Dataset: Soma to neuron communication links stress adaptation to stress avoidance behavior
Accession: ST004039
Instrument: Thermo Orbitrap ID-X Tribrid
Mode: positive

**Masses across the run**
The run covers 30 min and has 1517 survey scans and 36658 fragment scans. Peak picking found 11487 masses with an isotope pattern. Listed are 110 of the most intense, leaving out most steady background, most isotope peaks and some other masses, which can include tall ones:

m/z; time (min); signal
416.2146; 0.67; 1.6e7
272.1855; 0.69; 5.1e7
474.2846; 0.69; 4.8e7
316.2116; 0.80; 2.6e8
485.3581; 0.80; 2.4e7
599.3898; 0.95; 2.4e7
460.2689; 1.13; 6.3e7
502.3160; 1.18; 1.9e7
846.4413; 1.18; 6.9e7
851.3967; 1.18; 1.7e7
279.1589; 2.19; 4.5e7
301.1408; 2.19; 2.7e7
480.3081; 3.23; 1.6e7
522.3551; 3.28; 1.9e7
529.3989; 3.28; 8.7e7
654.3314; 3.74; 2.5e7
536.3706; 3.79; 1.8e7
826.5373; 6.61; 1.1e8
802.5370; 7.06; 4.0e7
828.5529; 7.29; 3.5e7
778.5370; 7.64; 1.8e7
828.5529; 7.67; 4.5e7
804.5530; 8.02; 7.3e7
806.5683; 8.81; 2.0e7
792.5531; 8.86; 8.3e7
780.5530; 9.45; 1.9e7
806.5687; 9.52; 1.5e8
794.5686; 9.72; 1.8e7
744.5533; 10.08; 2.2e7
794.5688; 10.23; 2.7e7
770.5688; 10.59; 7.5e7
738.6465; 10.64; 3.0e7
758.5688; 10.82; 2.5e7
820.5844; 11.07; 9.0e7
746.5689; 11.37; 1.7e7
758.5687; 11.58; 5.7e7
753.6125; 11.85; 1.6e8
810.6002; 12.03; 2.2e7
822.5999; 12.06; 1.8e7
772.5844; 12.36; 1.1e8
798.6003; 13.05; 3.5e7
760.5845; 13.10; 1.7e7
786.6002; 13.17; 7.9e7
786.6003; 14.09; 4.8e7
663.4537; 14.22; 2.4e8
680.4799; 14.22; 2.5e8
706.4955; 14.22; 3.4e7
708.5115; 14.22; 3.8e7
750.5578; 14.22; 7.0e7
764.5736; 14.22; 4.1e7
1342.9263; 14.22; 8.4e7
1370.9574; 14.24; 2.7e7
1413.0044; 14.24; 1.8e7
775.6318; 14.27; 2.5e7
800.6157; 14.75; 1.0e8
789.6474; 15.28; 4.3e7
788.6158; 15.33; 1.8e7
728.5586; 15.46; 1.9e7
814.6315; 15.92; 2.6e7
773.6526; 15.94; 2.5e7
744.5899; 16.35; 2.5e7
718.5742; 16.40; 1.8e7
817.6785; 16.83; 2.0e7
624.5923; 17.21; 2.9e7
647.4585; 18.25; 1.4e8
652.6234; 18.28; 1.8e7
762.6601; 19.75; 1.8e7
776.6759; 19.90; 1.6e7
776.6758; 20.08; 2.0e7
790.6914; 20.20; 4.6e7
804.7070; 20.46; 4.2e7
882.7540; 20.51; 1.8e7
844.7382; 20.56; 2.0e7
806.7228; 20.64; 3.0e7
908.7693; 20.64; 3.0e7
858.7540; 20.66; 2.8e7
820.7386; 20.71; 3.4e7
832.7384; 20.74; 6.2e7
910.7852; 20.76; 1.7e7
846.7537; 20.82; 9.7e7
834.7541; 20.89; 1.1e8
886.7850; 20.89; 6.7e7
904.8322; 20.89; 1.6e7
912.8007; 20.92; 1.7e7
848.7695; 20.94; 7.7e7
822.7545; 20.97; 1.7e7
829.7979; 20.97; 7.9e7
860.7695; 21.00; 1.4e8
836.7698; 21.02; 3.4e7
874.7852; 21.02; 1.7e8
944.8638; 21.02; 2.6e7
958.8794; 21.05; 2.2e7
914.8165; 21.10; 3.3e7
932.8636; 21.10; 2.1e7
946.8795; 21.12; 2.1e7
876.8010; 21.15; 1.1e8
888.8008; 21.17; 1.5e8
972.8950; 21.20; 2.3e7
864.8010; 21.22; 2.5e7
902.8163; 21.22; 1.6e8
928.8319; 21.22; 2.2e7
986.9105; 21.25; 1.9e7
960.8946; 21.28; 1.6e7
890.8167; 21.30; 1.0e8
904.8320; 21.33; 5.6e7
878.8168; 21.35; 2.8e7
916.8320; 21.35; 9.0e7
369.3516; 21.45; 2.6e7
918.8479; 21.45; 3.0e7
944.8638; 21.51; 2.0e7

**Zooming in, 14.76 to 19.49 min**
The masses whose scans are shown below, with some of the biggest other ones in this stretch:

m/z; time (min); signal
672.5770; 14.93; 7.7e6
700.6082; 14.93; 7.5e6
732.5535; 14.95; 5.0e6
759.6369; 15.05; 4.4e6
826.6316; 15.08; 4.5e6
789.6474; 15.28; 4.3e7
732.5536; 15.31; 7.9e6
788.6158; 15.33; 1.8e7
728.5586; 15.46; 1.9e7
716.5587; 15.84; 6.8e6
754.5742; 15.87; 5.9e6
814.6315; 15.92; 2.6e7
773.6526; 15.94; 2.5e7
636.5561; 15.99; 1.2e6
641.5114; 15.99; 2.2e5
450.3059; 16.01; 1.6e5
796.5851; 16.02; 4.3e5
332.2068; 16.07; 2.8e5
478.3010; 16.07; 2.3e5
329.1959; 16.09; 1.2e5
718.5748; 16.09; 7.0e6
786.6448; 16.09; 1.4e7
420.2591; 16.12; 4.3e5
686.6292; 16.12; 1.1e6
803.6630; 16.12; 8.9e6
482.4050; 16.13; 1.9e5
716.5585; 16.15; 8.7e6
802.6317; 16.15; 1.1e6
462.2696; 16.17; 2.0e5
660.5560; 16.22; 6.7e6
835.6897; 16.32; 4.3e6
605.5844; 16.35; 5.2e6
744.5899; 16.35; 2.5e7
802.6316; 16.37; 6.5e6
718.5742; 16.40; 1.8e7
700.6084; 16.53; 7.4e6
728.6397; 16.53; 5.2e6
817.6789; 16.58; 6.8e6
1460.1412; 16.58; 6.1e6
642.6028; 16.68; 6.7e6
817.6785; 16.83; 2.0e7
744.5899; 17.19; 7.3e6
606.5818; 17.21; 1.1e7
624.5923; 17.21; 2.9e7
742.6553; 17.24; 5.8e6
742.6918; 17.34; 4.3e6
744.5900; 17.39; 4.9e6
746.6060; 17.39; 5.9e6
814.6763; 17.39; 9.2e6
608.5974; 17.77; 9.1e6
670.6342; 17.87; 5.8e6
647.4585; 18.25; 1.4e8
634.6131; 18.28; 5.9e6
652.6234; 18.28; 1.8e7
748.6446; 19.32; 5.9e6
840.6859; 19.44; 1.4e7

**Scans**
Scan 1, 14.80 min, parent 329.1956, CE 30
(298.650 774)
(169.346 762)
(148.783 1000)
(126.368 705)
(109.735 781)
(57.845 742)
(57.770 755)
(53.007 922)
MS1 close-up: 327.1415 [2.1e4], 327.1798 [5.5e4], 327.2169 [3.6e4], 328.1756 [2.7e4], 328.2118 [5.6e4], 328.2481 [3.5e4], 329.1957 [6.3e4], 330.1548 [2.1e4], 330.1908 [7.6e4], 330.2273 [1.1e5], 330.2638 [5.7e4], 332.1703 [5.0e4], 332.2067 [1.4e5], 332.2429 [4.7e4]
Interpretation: Tentative composition C17H29O6+. This ion alone may not settle the call. Some main peaks are unassigned, so the spectrum may be mixed.

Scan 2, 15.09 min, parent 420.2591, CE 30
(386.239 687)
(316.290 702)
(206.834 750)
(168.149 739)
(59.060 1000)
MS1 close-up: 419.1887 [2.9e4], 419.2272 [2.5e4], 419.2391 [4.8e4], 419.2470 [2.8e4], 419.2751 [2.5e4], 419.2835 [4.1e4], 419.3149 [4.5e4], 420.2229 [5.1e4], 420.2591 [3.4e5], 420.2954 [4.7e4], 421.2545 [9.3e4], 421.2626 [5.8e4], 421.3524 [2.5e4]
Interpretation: Tentative composition C20H38NO8+. This scan alone may not settle the call. Some main peaks are unassigned, so the spectrum may be mixed.

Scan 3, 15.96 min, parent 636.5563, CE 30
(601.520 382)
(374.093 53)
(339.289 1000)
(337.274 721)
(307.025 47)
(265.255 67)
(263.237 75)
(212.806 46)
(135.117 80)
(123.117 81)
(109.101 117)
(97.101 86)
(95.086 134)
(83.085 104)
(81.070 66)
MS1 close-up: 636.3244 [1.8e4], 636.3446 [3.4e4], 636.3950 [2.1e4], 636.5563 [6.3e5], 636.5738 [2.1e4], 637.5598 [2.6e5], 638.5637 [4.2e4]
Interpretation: Fragments are those of a diacylglycerol. Mass fits DG 18:1_18:2, C39H70O5, as [M+NH4]+.
Peaks: 81.070 C6H9+ | 83.085 C6H11+ | 95.086 C7H11+ | 97.101 C7H13+ | 109.101 C8H13+ | 123.117 C9H15+ | 135.117 C10H15+ | 263.237 C18H31O+ | 337.274 C21H37O3+ | 339.289 C21H39O3+ | 601.520 C39H69O4+

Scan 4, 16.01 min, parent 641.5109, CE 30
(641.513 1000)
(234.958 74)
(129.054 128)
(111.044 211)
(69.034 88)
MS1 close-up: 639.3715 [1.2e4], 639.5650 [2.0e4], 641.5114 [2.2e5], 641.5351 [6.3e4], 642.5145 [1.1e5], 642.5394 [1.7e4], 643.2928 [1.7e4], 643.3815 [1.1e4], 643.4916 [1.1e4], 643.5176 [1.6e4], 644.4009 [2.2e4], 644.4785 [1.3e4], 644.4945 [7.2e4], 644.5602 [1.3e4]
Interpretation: Comes out with scan 3, and together they fit one molecule, C39H70O5, as [M+NH4]+ there and [M+Na]+ here. So this ion is probably C39H70NaO5+.
Peaks: 69.034 C4H5O+ | 111.044 C6H7O2+ | 129.054 C6H9O3+ | 641.513 C39H70NaO5+ precursor

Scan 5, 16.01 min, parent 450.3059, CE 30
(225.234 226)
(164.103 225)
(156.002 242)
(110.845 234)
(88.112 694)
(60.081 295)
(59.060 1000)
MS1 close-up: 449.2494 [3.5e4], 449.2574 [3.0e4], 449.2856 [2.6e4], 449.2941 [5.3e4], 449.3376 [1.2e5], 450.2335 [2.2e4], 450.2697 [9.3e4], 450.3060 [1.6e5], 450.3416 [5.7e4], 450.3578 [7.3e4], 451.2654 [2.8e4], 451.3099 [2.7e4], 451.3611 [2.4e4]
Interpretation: Tentative composition C22H44NO8+. This ion alone may not settle the call. Some main peaks are unassigned, so the spectrum may be mixed. The spectrum may be mixed.

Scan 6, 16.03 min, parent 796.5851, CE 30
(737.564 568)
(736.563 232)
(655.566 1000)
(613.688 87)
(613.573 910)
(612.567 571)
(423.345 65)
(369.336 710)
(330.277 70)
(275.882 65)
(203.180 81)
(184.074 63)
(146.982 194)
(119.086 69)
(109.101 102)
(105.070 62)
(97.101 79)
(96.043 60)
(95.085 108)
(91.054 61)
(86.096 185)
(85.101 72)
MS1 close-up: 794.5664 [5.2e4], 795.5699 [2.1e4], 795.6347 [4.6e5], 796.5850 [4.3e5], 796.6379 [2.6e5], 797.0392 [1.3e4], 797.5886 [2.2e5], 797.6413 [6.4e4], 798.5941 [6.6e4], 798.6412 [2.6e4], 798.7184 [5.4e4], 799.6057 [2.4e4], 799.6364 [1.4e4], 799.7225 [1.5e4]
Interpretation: Composition C45H83NO8P+; not identified further. Estimated probability 0.99. Likely class: Glycerophospholipids.
Peaks: 85.101 C6H13+ | 86.096 C5H12N+ | 91.054 C7H7+ | 95.085 C7H11+ | 97.101 C7H13+ | 105.070 C8H9+ | 109.101 C8H13+ | 119.086 C9H11+ | 369.336 C23H45O3+ | 423.345 C26H47O4+ | 655.566 C43H75O4+ | 736.563 C43H79NO6P+

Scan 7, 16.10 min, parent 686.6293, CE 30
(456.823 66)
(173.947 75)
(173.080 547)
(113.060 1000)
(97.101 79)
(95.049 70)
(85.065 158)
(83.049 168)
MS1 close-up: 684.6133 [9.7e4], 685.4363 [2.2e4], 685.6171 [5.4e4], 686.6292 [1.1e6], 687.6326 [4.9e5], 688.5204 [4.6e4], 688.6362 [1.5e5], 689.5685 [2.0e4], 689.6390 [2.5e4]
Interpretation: Tentative composition C41H84NO6+. This ion alone may not settle the call. Estimated probability 0.81.
Peaks: 83.049 C5H7O+ | 85.065 C5H9O+ | 95.049 C6H7O+ | 97.101 C7H13+ | 113.060 C6H9O2+ | 173.080 C8H13O4+

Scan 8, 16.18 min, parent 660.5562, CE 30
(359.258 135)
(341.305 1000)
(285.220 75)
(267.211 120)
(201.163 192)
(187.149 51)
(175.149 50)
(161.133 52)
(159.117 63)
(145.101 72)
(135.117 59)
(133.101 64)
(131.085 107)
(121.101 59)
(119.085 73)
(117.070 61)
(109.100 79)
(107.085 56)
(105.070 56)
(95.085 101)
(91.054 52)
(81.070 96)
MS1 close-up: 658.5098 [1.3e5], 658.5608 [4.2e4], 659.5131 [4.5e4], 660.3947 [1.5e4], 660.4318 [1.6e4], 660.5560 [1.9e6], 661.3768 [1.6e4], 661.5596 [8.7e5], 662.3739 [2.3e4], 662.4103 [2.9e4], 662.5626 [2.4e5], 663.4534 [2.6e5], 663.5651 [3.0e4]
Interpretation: Likely formula C41H70O5 ([M+NH4]+, ion C41H74NO5+). Estimated probability 1.00.
Peaks: 81.070 C6H9+ | 91.054 C7H7+ | 95.085 C7H11+ | 105.070 C8H9+ | 107.085 C8H11+ | 109.100 C8H13+ | 117.070 C9H9+ | 119.085 C9H11+ | 121.101 C9H13+ | 131.085 C10H11+ | 133.101 C10H13+ | 135.117 C10H15+ | 145.101 C11H13+ | 159.117 C12H15+ | 161.133 C12H17+ | 175.149 C13H19+ | 187.149 C14H19+ | 201.163 C15H21+ | 267.211 C20H27+ | 285.220 C20H29O+ | 341.305 C21H41O3+ | 359.258 C23H35O3+

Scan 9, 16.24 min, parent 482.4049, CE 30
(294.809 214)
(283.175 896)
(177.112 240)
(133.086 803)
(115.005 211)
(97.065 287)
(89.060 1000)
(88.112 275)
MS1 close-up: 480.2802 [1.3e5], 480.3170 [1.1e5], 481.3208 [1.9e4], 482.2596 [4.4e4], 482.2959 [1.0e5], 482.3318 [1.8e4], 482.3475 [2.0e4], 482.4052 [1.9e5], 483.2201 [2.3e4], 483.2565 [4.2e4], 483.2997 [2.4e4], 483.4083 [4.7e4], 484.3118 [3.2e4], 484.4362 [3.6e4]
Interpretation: Composition C25H56NO7+; not identified further. Estimated probability 0.98. Likely class: Organooxygen compounds.
Peaks: 97.065 C6H9O+ | 283.175 C12H27O7+

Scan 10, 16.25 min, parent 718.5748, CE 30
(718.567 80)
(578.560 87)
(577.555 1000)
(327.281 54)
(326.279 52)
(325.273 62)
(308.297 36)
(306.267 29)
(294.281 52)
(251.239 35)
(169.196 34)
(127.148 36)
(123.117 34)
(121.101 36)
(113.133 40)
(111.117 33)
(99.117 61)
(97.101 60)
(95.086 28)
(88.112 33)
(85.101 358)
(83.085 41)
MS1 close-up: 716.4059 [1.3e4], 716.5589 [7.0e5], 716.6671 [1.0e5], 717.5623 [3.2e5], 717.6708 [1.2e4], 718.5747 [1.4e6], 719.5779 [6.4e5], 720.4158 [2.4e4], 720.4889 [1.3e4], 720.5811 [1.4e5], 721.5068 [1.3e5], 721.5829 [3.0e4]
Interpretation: Composition C40H81NO7P+; not identified further. Estimated probability 0.99.
Peaks: 83.085 C6H11+ | 85.101 C6H13+ | 97.101 C7H13+ | 99.117 C7H15+ | 325.273 C20H37O3+ | 577.555 C38H73O3+ | 718.567 C40H81NO7P+ precursor

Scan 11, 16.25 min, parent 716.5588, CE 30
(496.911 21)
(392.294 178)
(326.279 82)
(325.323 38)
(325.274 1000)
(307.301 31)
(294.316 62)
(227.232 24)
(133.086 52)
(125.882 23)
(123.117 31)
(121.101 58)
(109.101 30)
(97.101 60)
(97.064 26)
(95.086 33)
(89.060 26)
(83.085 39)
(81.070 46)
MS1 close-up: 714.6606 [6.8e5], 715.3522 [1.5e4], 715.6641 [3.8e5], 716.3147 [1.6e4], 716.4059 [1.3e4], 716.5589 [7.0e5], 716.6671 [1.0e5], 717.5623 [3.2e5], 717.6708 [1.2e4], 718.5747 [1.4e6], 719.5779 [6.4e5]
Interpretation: Composition C40H79NO7P+; not identified further. Estimated probability 0.99. Likely class: Glycerophospholipids.
Peaks: 81.070 C6H9+ | 97.101 C7H13+ | 121.101 C9H13+ | 325.274 C20H37O3+ | 392.294 C27H38NO+

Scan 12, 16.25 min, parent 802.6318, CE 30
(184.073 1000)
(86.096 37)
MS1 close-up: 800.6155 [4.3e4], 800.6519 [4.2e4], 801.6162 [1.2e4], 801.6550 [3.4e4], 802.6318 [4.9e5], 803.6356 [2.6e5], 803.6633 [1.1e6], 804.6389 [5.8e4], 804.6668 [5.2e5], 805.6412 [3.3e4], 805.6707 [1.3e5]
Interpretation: [M+H]+ of PC 37:1, C45H88NO8P. Estimated probability 1.00.
Peaks: 184.073 C5H15NO4P+

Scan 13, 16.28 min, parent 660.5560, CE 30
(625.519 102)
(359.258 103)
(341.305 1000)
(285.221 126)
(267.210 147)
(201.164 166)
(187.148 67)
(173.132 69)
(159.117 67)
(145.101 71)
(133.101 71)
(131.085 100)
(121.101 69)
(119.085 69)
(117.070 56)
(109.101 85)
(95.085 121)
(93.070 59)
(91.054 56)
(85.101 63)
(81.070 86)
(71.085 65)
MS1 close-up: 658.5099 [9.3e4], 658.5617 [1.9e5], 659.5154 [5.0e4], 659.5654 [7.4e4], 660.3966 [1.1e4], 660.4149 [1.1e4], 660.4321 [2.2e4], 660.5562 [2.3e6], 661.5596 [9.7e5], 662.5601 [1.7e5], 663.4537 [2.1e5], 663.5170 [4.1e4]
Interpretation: Lipid: DG 18:0_20:5 (C41H70O5, [M+NH4]+).
Peaks: 71.085 C5H11+ | 81.070 C6H9+ | 85.101 C6H13+ | 91.054 C7H7+ | 93.070 C7H9+ | 95.085 C7H11+ | 109.101 C8H13+ | 117.070 C9H9+ | 119.085 C9H11+ | 121.101 C9H13+ | 131.085 C10H11+ | 133.101 C10H13+ | 145.101 C11H13+ | 159.117 C12H15+ | 173.132 C13H17+ | 187.148 C14H19+ | 201.164 C15H21+ | 267.210 C20H27+ | 285.221 C20H29O+ | 341.305 C21H41O3+ | 359.258 C23H35O3+ | 625.519 C41H69O4+

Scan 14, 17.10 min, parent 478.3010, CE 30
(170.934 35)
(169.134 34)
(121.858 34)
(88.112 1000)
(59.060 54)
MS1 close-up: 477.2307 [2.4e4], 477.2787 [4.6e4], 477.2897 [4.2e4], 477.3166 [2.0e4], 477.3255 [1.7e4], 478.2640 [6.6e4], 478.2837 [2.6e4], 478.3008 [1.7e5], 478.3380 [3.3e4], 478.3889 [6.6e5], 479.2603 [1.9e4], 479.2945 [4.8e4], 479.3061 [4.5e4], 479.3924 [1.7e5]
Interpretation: Fragments with one fitting formula: 88.112 C5H14N+, 59.060 C2H7N2+. The spectrum may be mixed.

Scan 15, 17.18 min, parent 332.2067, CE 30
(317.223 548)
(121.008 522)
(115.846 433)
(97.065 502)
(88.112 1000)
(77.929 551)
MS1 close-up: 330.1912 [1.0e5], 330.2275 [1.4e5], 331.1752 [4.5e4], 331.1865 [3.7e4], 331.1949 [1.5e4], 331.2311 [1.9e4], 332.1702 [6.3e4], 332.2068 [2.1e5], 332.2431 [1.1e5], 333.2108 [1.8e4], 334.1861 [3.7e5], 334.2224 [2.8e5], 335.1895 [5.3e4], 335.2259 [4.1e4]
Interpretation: Tentative composition C16H30NO6+. This scan alone may not settle the call. Some main peaks are unassigned, so the spectrum may be mixed.

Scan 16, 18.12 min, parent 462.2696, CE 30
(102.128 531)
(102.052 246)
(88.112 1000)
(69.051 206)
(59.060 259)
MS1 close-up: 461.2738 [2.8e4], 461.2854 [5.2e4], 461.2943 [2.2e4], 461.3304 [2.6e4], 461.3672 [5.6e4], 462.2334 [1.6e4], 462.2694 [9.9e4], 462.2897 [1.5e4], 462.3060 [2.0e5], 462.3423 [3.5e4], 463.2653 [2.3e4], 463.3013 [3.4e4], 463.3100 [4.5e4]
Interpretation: Fragments with one fitting formula: 102.128 C6H16N+, 88.112 C5H14N+, 59.060 C2H7N2+. The spectrum may be mixed.

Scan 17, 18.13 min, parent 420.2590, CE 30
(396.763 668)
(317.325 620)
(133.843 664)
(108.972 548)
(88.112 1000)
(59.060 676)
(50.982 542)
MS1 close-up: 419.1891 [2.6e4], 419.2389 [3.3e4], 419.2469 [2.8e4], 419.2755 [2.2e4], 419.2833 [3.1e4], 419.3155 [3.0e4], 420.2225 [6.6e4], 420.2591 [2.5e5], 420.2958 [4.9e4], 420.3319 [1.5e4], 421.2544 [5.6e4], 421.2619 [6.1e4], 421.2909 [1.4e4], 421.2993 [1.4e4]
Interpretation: Composition C20H38NO8+; not identified further. This scan alone may not settle the call. Some main peaks are unassigned, so the spectrum may be mixed.

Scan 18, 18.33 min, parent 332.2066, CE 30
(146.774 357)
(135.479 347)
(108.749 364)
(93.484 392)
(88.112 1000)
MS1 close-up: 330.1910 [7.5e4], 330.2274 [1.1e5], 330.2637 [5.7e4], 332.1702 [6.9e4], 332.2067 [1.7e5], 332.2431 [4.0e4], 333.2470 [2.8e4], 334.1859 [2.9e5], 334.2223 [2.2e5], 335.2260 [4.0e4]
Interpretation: Composition C16H30NO6+; not identified further. This ion alone may not settle the call. Some main peaks are unassigned, so the spectrum may be mixed.

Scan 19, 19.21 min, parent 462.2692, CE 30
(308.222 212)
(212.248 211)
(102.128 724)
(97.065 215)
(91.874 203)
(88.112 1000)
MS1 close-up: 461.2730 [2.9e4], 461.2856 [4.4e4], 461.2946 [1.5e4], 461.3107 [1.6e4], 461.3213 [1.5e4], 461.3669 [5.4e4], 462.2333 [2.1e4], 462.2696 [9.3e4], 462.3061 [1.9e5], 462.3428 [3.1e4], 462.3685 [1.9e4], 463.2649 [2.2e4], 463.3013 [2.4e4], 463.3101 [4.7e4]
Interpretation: Candidate ion formulas, none certain: C22H40NO9+, score 0.76. Assuming C22H40NO9+: assigned ions: 308.222 C18H30NO3+, 97.065 C6H9O+. The spectrum may be mixed.

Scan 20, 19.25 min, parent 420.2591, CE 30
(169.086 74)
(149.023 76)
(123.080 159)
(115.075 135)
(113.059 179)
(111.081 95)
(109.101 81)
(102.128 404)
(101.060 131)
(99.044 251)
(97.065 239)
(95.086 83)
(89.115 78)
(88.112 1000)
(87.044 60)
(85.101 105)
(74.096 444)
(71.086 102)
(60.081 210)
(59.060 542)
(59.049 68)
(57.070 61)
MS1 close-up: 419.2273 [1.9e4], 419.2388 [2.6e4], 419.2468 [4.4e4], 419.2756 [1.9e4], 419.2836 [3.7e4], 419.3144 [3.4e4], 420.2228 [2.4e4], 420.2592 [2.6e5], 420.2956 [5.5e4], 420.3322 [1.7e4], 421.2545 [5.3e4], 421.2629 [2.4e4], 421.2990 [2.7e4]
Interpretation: Tentative composition C20H38NO8+. Estimated probability 0.63.
Peaks: 57.070 C4H9+ | 59.049 C3H7O+ | 71.086 C5H11+ | 85.101 C6H13+ | 87.044 C4H7O2+ | 95.086 C7H11+ | 97.065 C6H9O+ | 99.044 C5H7O2+ | 101.060 C5H9O2+ | 109.101 C8H13+ | 111.081 C7H11O+ | 113.059 C6H9O2+ | 115.075 C6H11O2+ | 123.080 C8H11O+ | 149.023 C8H5O3+ | 169.086 C9H13O3+

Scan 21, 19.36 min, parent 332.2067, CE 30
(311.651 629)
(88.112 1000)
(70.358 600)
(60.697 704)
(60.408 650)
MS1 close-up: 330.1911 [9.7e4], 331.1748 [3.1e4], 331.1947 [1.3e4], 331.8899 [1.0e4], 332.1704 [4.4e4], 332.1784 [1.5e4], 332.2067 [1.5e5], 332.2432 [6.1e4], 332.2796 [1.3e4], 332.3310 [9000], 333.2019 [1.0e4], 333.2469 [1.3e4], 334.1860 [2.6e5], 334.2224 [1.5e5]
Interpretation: Tentative composition C16H30NO6+. This scan alone may not settle the call. Some main peaks are unassigned, so the spectrum may be mixed.

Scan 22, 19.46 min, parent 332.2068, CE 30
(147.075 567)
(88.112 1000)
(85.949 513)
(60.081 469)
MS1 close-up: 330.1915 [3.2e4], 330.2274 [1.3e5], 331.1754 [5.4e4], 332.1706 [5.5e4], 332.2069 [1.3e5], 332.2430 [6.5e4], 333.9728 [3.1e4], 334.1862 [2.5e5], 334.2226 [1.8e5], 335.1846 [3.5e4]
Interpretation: Tentative composition C16H30NO6+. This scan alone may not settle the call. Estimated probability 0.85.
Peaks: 60.081 C3H10N+ | 88.112 C5H14N+

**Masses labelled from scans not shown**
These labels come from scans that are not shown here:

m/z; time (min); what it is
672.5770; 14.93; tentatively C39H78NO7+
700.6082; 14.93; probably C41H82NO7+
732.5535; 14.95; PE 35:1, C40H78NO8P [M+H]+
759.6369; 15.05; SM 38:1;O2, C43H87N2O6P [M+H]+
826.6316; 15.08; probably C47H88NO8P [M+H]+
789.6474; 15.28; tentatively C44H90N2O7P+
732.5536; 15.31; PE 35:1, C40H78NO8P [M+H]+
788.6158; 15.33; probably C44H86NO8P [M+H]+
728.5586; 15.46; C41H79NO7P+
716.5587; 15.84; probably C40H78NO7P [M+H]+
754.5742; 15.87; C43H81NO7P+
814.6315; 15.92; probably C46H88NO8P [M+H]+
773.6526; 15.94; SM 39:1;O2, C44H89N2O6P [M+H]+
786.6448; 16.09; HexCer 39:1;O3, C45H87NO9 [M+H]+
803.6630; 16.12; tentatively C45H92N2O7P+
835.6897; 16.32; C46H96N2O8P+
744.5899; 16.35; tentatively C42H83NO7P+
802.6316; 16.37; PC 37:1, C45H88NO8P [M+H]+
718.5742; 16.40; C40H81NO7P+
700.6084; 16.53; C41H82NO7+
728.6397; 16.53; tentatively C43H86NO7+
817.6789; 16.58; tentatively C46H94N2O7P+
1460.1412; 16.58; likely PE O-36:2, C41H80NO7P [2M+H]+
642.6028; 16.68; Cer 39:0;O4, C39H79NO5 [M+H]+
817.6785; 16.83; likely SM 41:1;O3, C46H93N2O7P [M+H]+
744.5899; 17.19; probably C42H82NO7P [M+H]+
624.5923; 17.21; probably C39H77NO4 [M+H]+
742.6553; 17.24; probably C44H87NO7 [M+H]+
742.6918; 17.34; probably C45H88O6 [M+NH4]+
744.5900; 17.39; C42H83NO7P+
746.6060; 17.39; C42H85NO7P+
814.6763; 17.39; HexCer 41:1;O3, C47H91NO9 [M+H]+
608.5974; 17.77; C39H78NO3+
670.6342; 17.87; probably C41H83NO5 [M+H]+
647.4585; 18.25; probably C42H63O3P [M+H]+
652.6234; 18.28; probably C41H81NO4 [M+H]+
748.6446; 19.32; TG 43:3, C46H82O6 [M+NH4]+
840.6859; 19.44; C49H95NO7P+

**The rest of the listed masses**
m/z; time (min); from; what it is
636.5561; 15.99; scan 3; DG 18:1_18:2, C39H70O5 [M+NH4]+
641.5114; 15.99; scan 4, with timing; probably [M+Na]+ of the molecule that gives 636.5561 (DG 18:1_18:2)
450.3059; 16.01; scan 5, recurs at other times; tentatively C22H44NO8+ (the spectrum may be mixed) (perhaps background, or a peak's tail)
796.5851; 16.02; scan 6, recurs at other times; C45H83NO8P+ (perhaps background, or a peak's tail)
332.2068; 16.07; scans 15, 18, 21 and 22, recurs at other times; tentatively C16H30NO6+ (the spectrum may be mixed) (perhaps background, or a peak's tail)
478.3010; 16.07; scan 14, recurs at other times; unknown (perhaps background, or a peak's tail)
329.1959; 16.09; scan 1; tentatively C17H29O6+ (the spectrum may be mixed)
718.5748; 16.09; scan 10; C40H81NO7P+
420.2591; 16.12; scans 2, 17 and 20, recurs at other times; tentatively C20H38NO8+ (the spectrum may be mixed) (perhaps background, or a peak's tail)
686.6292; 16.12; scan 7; tentatively C41H84NO6+
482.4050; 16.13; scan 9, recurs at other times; C25H56NO7+ (perhaps background, or a peak's tail)
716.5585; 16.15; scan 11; C40H79NO7P+
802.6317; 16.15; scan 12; PC 37:1, C45H88NO8P [M+H]+
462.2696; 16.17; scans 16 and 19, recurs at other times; unknown (perhaps background, or a peak's tail)
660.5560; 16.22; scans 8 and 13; DG 18:0_20:5, C41H70O5 [M+NH4]+
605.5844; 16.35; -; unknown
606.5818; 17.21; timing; probably [M+H-H2O]+ of the molecule that gives 624.5923 (C39H77NO4)
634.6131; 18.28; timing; probably [M+H-H2O]+ of the molecule that gives 652.6234 (C41H81NO4)

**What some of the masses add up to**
- At 15.99 min, 2 masses probably come from one molecule, DG 18:1_18:2 (C39H70O5): 636.5561 [M+NH4]+ and 641.5114 [M+Na]+.
- At 17.21 min, 2 masses probably come from one molecule, C39H77NO4: 624.5923 [M+H]+ and 606.5818 [M+H-H2O]+.
- At 18.28 min, 2 masses probably come from one molecule, C41H81NO4: 652.6234 [M+H]+ and 634.6131 [M+H-H2O]+.